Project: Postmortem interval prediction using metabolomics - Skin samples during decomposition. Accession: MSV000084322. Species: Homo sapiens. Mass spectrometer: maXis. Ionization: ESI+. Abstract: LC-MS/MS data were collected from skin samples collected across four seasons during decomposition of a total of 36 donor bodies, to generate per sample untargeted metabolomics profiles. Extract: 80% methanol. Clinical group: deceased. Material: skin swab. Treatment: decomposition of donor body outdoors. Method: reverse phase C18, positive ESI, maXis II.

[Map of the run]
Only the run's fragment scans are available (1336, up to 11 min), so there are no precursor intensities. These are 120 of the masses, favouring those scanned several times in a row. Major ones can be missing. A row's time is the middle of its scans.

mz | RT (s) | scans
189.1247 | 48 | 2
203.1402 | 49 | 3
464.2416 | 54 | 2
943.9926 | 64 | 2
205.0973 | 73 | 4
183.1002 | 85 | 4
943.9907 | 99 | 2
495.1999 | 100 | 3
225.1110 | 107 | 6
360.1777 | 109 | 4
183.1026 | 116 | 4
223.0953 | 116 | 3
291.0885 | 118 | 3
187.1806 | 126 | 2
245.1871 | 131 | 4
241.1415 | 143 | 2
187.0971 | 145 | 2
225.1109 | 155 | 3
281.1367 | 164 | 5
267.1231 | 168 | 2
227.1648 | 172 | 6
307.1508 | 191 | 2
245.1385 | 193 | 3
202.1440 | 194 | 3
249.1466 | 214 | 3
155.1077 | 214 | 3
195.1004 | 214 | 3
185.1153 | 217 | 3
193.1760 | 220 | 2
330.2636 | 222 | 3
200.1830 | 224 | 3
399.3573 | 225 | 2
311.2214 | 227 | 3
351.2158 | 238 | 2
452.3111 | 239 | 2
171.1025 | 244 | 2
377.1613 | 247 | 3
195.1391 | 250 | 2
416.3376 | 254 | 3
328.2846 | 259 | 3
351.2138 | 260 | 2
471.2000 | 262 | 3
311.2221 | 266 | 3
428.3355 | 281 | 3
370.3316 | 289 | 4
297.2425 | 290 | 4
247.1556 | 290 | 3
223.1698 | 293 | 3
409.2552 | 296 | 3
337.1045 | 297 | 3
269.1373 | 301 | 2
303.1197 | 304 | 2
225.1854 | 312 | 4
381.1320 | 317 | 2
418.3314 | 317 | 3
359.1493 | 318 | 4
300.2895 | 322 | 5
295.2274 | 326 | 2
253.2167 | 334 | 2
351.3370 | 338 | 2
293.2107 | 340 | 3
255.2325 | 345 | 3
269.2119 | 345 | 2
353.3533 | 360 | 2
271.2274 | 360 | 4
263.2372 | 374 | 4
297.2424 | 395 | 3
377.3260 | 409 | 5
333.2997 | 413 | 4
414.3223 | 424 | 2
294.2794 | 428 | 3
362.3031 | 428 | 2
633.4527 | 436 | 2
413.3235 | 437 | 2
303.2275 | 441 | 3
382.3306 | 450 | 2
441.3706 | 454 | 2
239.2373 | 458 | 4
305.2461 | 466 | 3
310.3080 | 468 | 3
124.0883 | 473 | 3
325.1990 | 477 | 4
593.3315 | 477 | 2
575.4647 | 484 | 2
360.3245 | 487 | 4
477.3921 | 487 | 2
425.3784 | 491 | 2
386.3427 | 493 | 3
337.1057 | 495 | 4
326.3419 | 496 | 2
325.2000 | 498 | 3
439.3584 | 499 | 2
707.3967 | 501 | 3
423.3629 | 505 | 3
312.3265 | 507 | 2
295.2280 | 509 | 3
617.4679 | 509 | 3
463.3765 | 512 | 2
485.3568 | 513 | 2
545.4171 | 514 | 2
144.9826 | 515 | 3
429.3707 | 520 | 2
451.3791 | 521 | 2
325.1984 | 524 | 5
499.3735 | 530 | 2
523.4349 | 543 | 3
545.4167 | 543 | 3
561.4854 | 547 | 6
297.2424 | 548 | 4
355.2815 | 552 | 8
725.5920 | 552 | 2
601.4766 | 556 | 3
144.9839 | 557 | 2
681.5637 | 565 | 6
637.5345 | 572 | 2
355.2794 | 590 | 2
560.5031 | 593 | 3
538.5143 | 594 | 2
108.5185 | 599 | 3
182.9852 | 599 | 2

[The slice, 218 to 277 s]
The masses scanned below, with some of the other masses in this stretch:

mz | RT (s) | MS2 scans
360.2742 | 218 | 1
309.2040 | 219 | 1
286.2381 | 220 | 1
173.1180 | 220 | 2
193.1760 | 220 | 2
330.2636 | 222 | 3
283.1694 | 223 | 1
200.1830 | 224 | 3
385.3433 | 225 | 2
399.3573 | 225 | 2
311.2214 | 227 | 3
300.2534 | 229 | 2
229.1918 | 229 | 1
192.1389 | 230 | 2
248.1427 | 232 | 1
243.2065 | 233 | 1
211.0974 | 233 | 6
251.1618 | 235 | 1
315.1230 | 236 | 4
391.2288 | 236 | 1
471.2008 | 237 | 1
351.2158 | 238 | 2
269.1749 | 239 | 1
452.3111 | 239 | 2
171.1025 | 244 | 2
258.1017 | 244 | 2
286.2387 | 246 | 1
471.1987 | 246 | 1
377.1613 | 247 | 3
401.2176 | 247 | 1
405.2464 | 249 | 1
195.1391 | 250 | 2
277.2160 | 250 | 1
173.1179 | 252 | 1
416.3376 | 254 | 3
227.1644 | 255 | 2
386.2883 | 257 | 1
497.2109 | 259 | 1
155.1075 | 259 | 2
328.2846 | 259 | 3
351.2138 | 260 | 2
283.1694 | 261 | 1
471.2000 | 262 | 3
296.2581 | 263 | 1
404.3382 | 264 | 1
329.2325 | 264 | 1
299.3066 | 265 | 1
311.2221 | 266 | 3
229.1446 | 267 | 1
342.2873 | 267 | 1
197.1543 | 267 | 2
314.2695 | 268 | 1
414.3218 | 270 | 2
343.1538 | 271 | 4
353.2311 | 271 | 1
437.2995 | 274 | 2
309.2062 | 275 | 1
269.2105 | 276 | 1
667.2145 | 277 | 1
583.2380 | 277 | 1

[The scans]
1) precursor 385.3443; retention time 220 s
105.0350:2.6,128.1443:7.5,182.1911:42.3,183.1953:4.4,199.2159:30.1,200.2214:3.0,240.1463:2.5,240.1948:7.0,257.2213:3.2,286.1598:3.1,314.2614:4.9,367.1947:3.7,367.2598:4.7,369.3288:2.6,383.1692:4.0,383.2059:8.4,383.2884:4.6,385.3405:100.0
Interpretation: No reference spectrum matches. Candidate ion formulas, none certain: C22H45N2O3+ 0.57. Top candidate: [M+H]+ of C22H44N2O3. Under C22H45N2O3+: peaks explained: 257.2213 C14H29N2O2+, 240.1948 C14H26NO2+, 199.2159 C12H27N2+, 182.1911 C12H24N+, 128.1443 C8H18N+, 105.0350 C7H5O+.

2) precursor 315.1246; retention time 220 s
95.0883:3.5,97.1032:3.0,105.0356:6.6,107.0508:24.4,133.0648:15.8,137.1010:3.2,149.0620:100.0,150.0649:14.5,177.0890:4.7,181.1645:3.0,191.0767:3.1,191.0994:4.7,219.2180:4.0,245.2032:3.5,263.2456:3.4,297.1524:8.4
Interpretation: Composition C18H19O5+; not identified further. A better scan would help confirm this. Some main peaks are unassigned, so the spectrum may be mixed.

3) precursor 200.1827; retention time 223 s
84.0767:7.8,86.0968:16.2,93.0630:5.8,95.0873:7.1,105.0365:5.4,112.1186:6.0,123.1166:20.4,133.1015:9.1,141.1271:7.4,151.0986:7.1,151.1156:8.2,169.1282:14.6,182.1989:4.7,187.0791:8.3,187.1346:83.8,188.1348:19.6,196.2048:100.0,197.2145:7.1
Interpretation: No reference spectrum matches. No formula scored well.

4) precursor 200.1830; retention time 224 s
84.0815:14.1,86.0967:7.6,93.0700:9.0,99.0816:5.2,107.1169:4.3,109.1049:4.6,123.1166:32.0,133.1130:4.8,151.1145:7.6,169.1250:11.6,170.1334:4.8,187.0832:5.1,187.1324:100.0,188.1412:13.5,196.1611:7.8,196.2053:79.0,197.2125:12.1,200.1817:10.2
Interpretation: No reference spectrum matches. No formula scored well.

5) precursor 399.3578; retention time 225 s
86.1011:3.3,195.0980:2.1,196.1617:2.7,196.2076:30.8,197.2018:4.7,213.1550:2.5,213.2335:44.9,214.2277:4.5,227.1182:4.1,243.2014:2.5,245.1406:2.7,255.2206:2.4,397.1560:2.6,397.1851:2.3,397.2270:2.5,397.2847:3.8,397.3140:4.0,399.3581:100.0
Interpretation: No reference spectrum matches. Candidate ion formulas, none certain: C23H47N2O3+ 0.32.

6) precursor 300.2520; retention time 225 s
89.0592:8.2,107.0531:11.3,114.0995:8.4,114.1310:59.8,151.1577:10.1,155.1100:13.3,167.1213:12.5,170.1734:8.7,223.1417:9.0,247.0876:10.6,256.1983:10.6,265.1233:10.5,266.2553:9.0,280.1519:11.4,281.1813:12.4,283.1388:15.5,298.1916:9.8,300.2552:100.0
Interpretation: Tentative composition C17H34NO3+. A better scan would help confirm this. Some main peaks are unassigned, so the spectrum may be mixed.

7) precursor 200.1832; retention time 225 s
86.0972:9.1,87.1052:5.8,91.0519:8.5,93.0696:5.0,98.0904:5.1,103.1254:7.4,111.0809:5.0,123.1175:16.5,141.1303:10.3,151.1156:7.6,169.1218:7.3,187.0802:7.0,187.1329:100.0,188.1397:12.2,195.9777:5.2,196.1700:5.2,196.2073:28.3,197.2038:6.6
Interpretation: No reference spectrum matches. No formula scored well.

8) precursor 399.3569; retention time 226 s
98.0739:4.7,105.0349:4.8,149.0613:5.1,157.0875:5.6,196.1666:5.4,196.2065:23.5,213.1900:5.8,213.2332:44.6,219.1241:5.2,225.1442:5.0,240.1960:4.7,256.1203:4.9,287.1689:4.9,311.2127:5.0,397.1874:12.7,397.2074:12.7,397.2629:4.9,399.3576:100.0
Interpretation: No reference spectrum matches. Candidate ion formulas, none certain: C23H47N2O3+ 0.26.

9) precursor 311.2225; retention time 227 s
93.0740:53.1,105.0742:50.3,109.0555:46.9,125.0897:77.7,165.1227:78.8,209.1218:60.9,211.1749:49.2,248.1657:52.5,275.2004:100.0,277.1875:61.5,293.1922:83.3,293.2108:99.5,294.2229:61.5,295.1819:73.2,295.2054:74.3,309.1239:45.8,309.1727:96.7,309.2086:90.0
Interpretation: Tentative composition C18H31O4+. A better scan would help confirm this. Some main peaks are unassigned, so the spectrum may be mixed.

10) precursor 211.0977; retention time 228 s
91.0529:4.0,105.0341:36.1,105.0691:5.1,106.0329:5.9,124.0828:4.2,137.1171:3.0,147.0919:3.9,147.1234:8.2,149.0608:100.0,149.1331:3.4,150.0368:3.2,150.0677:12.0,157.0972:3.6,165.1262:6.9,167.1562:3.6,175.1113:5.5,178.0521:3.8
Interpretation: Likely 2-(2-Hydroxyethoxy)ethyl benzoate, O=C(OCCOCCO)c1ccccc1 (C11H14O4, [M+H]+). Estimated probability 0.77. Likely class: Benzene and substituted derivatives. A better scan would help confirm this.
Possible structures for C11H14O4 [M+H]+ (probability):
  2-(2-Hydroxyethoxy)ethyl benzoate, O=C(OCCOCCO)c1ccccc1: 77%
  none of these: 23%
Fragment ions:
  149.0608: C9H9O2+ (piece *CCOC(=O)c1ccccc1)
  105.0691: C8H9+ (loss of C3H6O4)
  105.0341: C7H5O+ benzoyl
  91.0529: C7H7+ (loss of C4H8O4)

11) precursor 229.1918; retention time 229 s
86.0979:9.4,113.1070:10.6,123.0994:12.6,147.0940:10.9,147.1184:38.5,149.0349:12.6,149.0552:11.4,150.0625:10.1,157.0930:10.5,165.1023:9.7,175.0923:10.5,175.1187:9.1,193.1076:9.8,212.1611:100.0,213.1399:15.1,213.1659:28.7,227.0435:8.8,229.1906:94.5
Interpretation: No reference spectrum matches. No formula scored well. Fragments with one fitting formula: 113.1070 C6H13N2+, 86.0979 C5H12N+.

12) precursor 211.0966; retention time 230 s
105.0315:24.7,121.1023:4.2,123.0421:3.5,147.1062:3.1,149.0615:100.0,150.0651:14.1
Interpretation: Likely 2-(2-Hydroxyethoxy)ethyl benzoate, O=C(OCCOCCO)c1ccccc1 (C11H14O4, [M+H]+). Estimated probability 0.76. Likely class: Benzene and substituted derivatives. A better scan would help confirm this.
Possible structures for C11H14O4 [M+H]+ (probability):
  2-(2-Hydroxyethoxy)ethyl benzoate, O=C(OCCOCCO)c1ccccc1: 76%
  none of these: 24%
Fragment ions:
  149.0615: C9H9O2+ (piece *CCOC(=O)c1ccccc1)
  121.1023: C9H13+ (loss of C2H2O4)

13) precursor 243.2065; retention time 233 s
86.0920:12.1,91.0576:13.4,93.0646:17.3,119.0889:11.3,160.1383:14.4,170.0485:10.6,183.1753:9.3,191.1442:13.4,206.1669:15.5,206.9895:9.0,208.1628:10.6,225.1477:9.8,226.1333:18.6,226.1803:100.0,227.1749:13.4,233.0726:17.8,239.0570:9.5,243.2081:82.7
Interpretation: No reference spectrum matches. Candidate ion formulas, none certain: C13H27N2O2+ 0.45. Neutral losses: NH3 to 226.1803.

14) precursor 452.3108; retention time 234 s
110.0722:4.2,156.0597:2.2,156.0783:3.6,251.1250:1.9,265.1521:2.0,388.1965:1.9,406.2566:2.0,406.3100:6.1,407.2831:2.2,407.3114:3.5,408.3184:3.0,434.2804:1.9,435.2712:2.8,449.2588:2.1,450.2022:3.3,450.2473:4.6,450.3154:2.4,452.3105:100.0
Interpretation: Tentative composition C24H42N3O5+. This spectrum alone may not be enough to confirm it. Estimated probability 0.58.
Possible structures for C24H41N3O5 [M+H]+ (probability):
  O=C(O)CCCCCCCCCCCCCCCCC(=O)NC(Cc1cnc[nH]1)C(=O)O (in silico): 6%
  O=C(CCCCCCCC1OC1CCCCCCCCO)NC(Cc1cnc[nH]1)C(=O)O (in silico): 4%
  none of these: 90%
Fragment ions:
  452.3105: C24H42N3O5+ (precursor)
  408.3184: C23H42N3O3+ (loss of CO2)
  406.3100: C23H40N3O3+ (loss of CH2O2)
  406.2566: C23H36NO5+ (loss of CH6N2)
  265.1521: C14H21N2O3+ (loss of C10H21NO2)
  110.0722: C5H8N3+

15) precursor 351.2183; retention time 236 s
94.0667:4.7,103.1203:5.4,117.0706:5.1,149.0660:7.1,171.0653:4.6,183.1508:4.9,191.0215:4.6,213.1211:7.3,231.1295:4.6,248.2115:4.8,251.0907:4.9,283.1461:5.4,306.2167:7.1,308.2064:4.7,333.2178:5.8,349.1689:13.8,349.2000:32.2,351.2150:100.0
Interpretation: Tentative composition C20H31O5+. A better scan would help confirm this.

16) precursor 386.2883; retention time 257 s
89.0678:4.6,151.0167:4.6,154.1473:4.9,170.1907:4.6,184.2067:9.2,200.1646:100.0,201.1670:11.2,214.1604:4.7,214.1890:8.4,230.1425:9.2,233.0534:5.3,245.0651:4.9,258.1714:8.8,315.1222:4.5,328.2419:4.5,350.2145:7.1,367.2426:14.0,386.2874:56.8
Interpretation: Tentative composition C21H40NO5+. Estimated probability 0.66.
Fragment ions:
  386.2874: C21H40NO5+ (precursor)
  258.1714: C13H24NO4+ (loss of C8H16O)
  200.1646: C11H22NO2+ (loss of C10H18O3)
  184.2067: C12H26N+
  170.1907: C11H24N+

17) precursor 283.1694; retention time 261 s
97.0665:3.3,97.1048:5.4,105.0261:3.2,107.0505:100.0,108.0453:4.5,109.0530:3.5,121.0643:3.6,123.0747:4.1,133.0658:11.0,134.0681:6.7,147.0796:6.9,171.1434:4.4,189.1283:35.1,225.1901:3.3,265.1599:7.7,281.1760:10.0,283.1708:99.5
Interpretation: Composition C19H23O2+; not identified further. Estimated probability 1.00.
Possible structures for C19H24O3 [M+H-H2O]+ (probability):
  Centrolobol, Oc1ccc(CCCCC(O)CCc2ccc(O)cc2)cc1: 10%
  none of these: 90%
Fragment ions:
  283.1708: C19H23O2+ (precursor)
  265.1599: C19H21O+ (loss of H2O)
  189.1283: C13H17O+ (loss of C6H6O)
  147.0796: C10H11O+ (loss of C9H12O)
  133.0658: C9H9O+ (loss of C10H14O)
  107.0505: C7H7O+ (loss of C12H16O)

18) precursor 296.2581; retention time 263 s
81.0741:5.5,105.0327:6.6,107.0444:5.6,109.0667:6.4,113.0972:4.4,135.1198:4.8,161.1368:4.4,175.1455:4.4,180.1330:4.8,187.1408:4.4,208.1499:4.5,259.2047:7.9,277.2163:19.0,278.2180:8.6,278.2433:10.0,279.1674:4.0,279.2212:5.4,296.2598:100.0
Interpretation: Tentative composition C18H34NO2+.

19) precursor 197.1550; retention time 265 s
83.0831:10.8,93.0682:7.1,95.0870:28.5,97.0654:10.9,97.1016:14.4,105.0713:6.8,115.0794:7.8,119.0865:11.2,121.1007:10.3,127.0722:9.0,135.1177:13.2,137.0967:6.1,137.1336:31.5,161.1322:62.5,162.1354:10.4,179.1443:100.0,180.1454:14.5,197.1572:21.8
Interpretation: Composition C12H21O2+; not identified further. Estimated probability 1.00.
Fragment ions:
  179.1443: C12H19O+ (loss of H2O)
  161.1322: C12H17+ (loss of 2 H2O)
  137.1336: C10H17+ (loss of C2H4O2)
  137.0967: C9H13O+ (loss of C3H8O)
  135.1177: C10H15+ (loss of C2H6O2)
  121.1007: C9H13+ (loss of C3H8O2)
  119.0865: C9H11+
  105.0713: C8H9+
  97.1016: C7H13+ (loss of C5H8O2)
  97.0654: C6H9O+ (loss of C6H12O)
  95.0870: C7H11+ (loss of C5H10O2)
  93.0682: C7H9+ (loss of C5H12O2)

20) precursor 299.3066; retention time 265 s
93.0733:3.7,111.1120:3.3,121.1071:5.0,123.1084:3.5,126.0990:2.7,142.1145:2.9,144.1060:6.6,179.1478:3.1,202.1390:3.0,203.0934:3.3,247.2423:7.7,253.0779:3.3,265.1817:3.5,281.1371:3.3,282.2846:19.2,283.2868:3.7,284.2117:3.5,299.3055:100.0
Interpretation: Tentative composition C18H39N2O+. A better scan would help confirm this.

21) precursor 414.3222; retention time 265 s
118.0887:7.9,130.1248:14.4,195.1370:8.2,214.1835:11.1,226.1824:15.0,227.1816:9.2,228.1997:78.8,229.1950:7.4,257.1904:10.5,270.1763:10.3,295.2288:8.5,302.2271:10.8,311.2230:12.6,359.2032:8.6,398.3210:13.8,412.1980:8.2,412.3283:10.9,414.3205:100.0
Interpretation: Tentative composition C23H44NO5+. A better scan would help confirm this.

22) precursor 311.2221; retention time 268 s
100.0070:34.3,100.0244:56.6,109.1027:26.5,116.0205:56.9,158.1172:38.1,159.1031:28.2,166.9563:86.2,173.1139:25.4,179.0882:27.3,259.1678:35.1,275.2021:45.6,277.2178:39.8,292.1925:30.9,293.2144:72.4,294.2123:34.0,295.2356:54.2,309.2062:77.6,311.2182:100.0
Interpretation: Composition C18H31O4+; not identified further. A better scan would help confirm this. Some main peaks are unassigned, so the spectrum may be mixed.

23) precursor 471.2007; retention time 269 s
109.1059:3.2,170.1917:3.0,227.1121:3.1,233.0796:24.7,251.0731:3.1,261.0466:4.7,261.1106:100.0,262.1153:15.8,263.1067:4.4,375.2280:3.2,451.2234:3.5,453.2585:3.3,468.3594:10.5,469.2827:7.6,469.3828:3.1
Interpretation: Ion C24H32NaO8+, likely [M+Na]+ of C24H32O8; structure open. A better scan would help confirm this. Estimated probability 0.75.
Fragment ions:
  263.1067: C16H16NaO2+

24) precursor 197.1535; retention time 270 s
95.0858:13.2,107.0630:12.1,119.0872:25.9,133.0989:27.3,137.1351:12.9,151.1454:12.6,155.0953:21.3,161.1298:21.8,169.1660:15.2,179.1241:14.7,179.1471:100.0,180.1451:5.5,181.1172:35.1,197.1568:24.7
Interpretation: Ion C12H21O2+, likely [M+H]+ of C12H20O2; structure open. Some main peaks are unassigned, so the spectrum may be mixed.

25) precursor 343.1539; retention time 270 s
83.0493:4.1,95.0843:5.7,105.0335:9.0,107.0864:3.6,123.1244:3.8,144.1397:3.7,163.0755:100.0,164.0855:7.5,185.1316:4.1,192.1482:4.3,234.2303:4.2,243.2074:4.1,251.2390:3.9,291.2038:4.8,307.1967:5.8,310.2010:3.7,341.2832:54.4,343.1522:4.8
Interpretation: Likely Di(propylene glycol) dibenzoate, CC(COCC(C)OC(=O)c1ccccc1)OC(=O)c1ccccc1 (C20H22O5, [M+H]+). Estimated probability 0.80.
Possible structures for C20H22O5 [M+H]+ (probability):
  Di(propylene glycol) dibenzoate, CC(COCC(C)OC(=O)c1ccccc1)OC(=O)c1ccccc1: 80%
  none of these: 20%
Fragment ions:
  343.1522: C20H23O5+ (precursor)
  185.1316: C14H17+ (loss of C6H6O5)
  163.0755: C10H11O2+ (piece *CC(C)OC(=O)c1ccccc1)
  105.0335: C7H5O+ benzoyl
  95.0843: C7H11+
  83.0493: C5H7O+

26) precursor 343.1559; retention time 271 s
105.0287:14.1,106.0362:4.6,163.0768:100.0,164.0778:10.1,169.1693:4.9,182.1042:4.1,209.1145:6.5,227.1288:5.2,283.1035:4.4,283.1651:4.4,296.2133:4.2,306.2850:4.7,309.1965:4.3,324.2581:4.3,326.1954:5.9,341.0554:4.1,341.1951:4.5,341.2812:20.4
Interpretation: [M+H]+ of C20H22O5; a weak lead is Di(propylene glycol) dibenzoate, CC(COCC(C)OC(=O)c1ccccc1)OC(=O)c1ccccc1 or something close to it. Estimated probability 0.57.
Possible structures for C20H22O5 [M+H]+ (probability):
  Di(propylene glycol) dibenzoate, CC(COCC(C)OC(=O)c1ccccc1)OC(=O)c1ccccc1: 43%
  none of these: 57%
Fragment ions:
  227.1288: C12H19O4+ (loss of C8H4O)
  163.0768: C10H11O2+ (loss of C10H12O3)

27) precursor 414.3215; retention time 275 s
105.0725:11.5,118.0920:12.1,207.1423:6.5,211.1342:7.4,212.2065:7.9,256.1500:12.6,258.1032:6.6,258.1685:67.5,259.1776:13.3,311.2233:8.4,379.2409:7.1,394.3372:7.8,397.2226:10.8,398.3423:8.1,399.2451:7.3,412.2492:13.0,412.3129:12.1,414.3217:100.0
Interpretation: Tentative composition C23H44NO5+. A better scan would help confirm this.

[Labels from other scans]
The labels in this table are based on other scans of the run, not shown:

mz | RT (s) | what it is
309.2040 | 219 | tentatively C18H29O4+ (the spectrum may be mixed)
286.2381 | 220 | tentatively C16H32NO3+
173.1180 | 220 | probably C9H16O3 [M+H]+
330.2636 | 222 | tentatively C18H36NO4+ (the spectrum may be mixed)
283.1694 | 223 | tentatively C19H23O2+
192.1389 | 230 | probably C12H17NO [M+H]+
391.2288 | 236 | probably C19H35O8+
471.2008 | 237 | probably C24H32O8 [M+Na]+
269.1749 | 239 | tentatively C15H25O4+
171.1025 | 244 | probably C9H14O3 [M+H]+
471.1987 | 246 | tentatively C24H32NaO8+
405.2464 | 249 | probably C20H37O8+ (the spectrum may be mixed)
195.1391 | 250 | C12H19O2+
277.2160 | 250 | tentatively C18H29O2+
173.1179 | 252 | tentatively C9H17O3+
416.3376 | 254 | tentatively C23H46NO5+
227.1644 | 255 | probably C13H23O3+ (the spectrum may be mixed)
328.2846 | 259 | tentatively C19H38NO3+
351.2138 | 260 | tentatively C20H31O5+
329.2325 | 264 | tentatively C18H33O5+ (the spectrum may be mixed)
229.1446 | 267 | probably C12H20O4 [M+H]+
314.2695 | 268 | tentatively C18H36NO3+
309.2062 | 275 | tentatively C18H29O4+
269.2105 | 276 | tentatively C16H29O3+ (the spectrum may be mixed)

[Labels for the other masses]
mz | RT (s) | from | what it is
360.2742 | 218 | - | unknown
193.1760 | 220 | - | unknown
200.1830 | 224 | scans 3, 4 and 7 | unknown
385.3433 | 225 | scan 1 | unknown
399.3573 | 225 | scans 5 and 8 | unknown
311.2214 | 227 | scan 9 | tentatively C18H31O4+ (the spectrum may be mixed)
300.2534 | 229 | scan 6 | tentatively C17H34NO3+ (the spectrum may be mixed)
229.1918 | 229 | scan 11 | unknown
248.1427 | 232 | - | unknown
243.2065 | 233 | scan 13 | unknown
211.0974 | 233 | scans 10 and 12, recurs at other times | likely 2-(2-Hydroxyethoxy)ethyl benzoate, C11H14O4 [M+H]+, usually a lab contaminant (perhaps background, or a peak's tail)
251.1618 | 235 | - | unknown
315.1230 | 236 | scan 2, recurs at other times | probably C18H19O5+ (the spectrum may be mixed) (perhaps background, or a peak's tail)
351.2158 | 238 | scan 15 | tentatively C20H31O5+
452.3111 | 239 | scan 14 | tentatively C24H42N3O5+
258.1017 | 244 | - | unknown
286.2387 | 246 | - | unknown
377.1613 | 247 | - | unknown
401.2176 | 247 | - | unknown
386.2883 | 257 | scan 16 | tentatively C21H40NO5+
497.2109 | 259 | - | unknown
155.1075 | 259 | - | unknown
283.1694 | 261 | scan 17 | C19H23O2+
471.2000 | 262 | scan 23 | probably C24H32O8 [M+Na]+
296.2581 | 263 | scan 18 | tentatively C18H34NO2+
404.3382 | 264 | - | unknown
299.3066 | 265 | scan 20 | tentatively C18H39N2O+
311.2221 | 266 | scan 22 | probably C18H31O4+ (the spectrum may be mixed)
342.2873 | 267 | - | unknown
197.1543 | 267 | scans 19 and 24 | probably C12H20O2 [M+H]+ (the spectrum may be mixed)
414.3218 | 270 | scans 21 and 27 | tentatively C23H44NO5+
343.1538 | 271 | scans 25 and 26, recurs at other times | likely Di(propylene glycol) dibenzoate, C20H22O5 [M+H]+, usually a lab contaminant (perhaps background, or a peak's tail)
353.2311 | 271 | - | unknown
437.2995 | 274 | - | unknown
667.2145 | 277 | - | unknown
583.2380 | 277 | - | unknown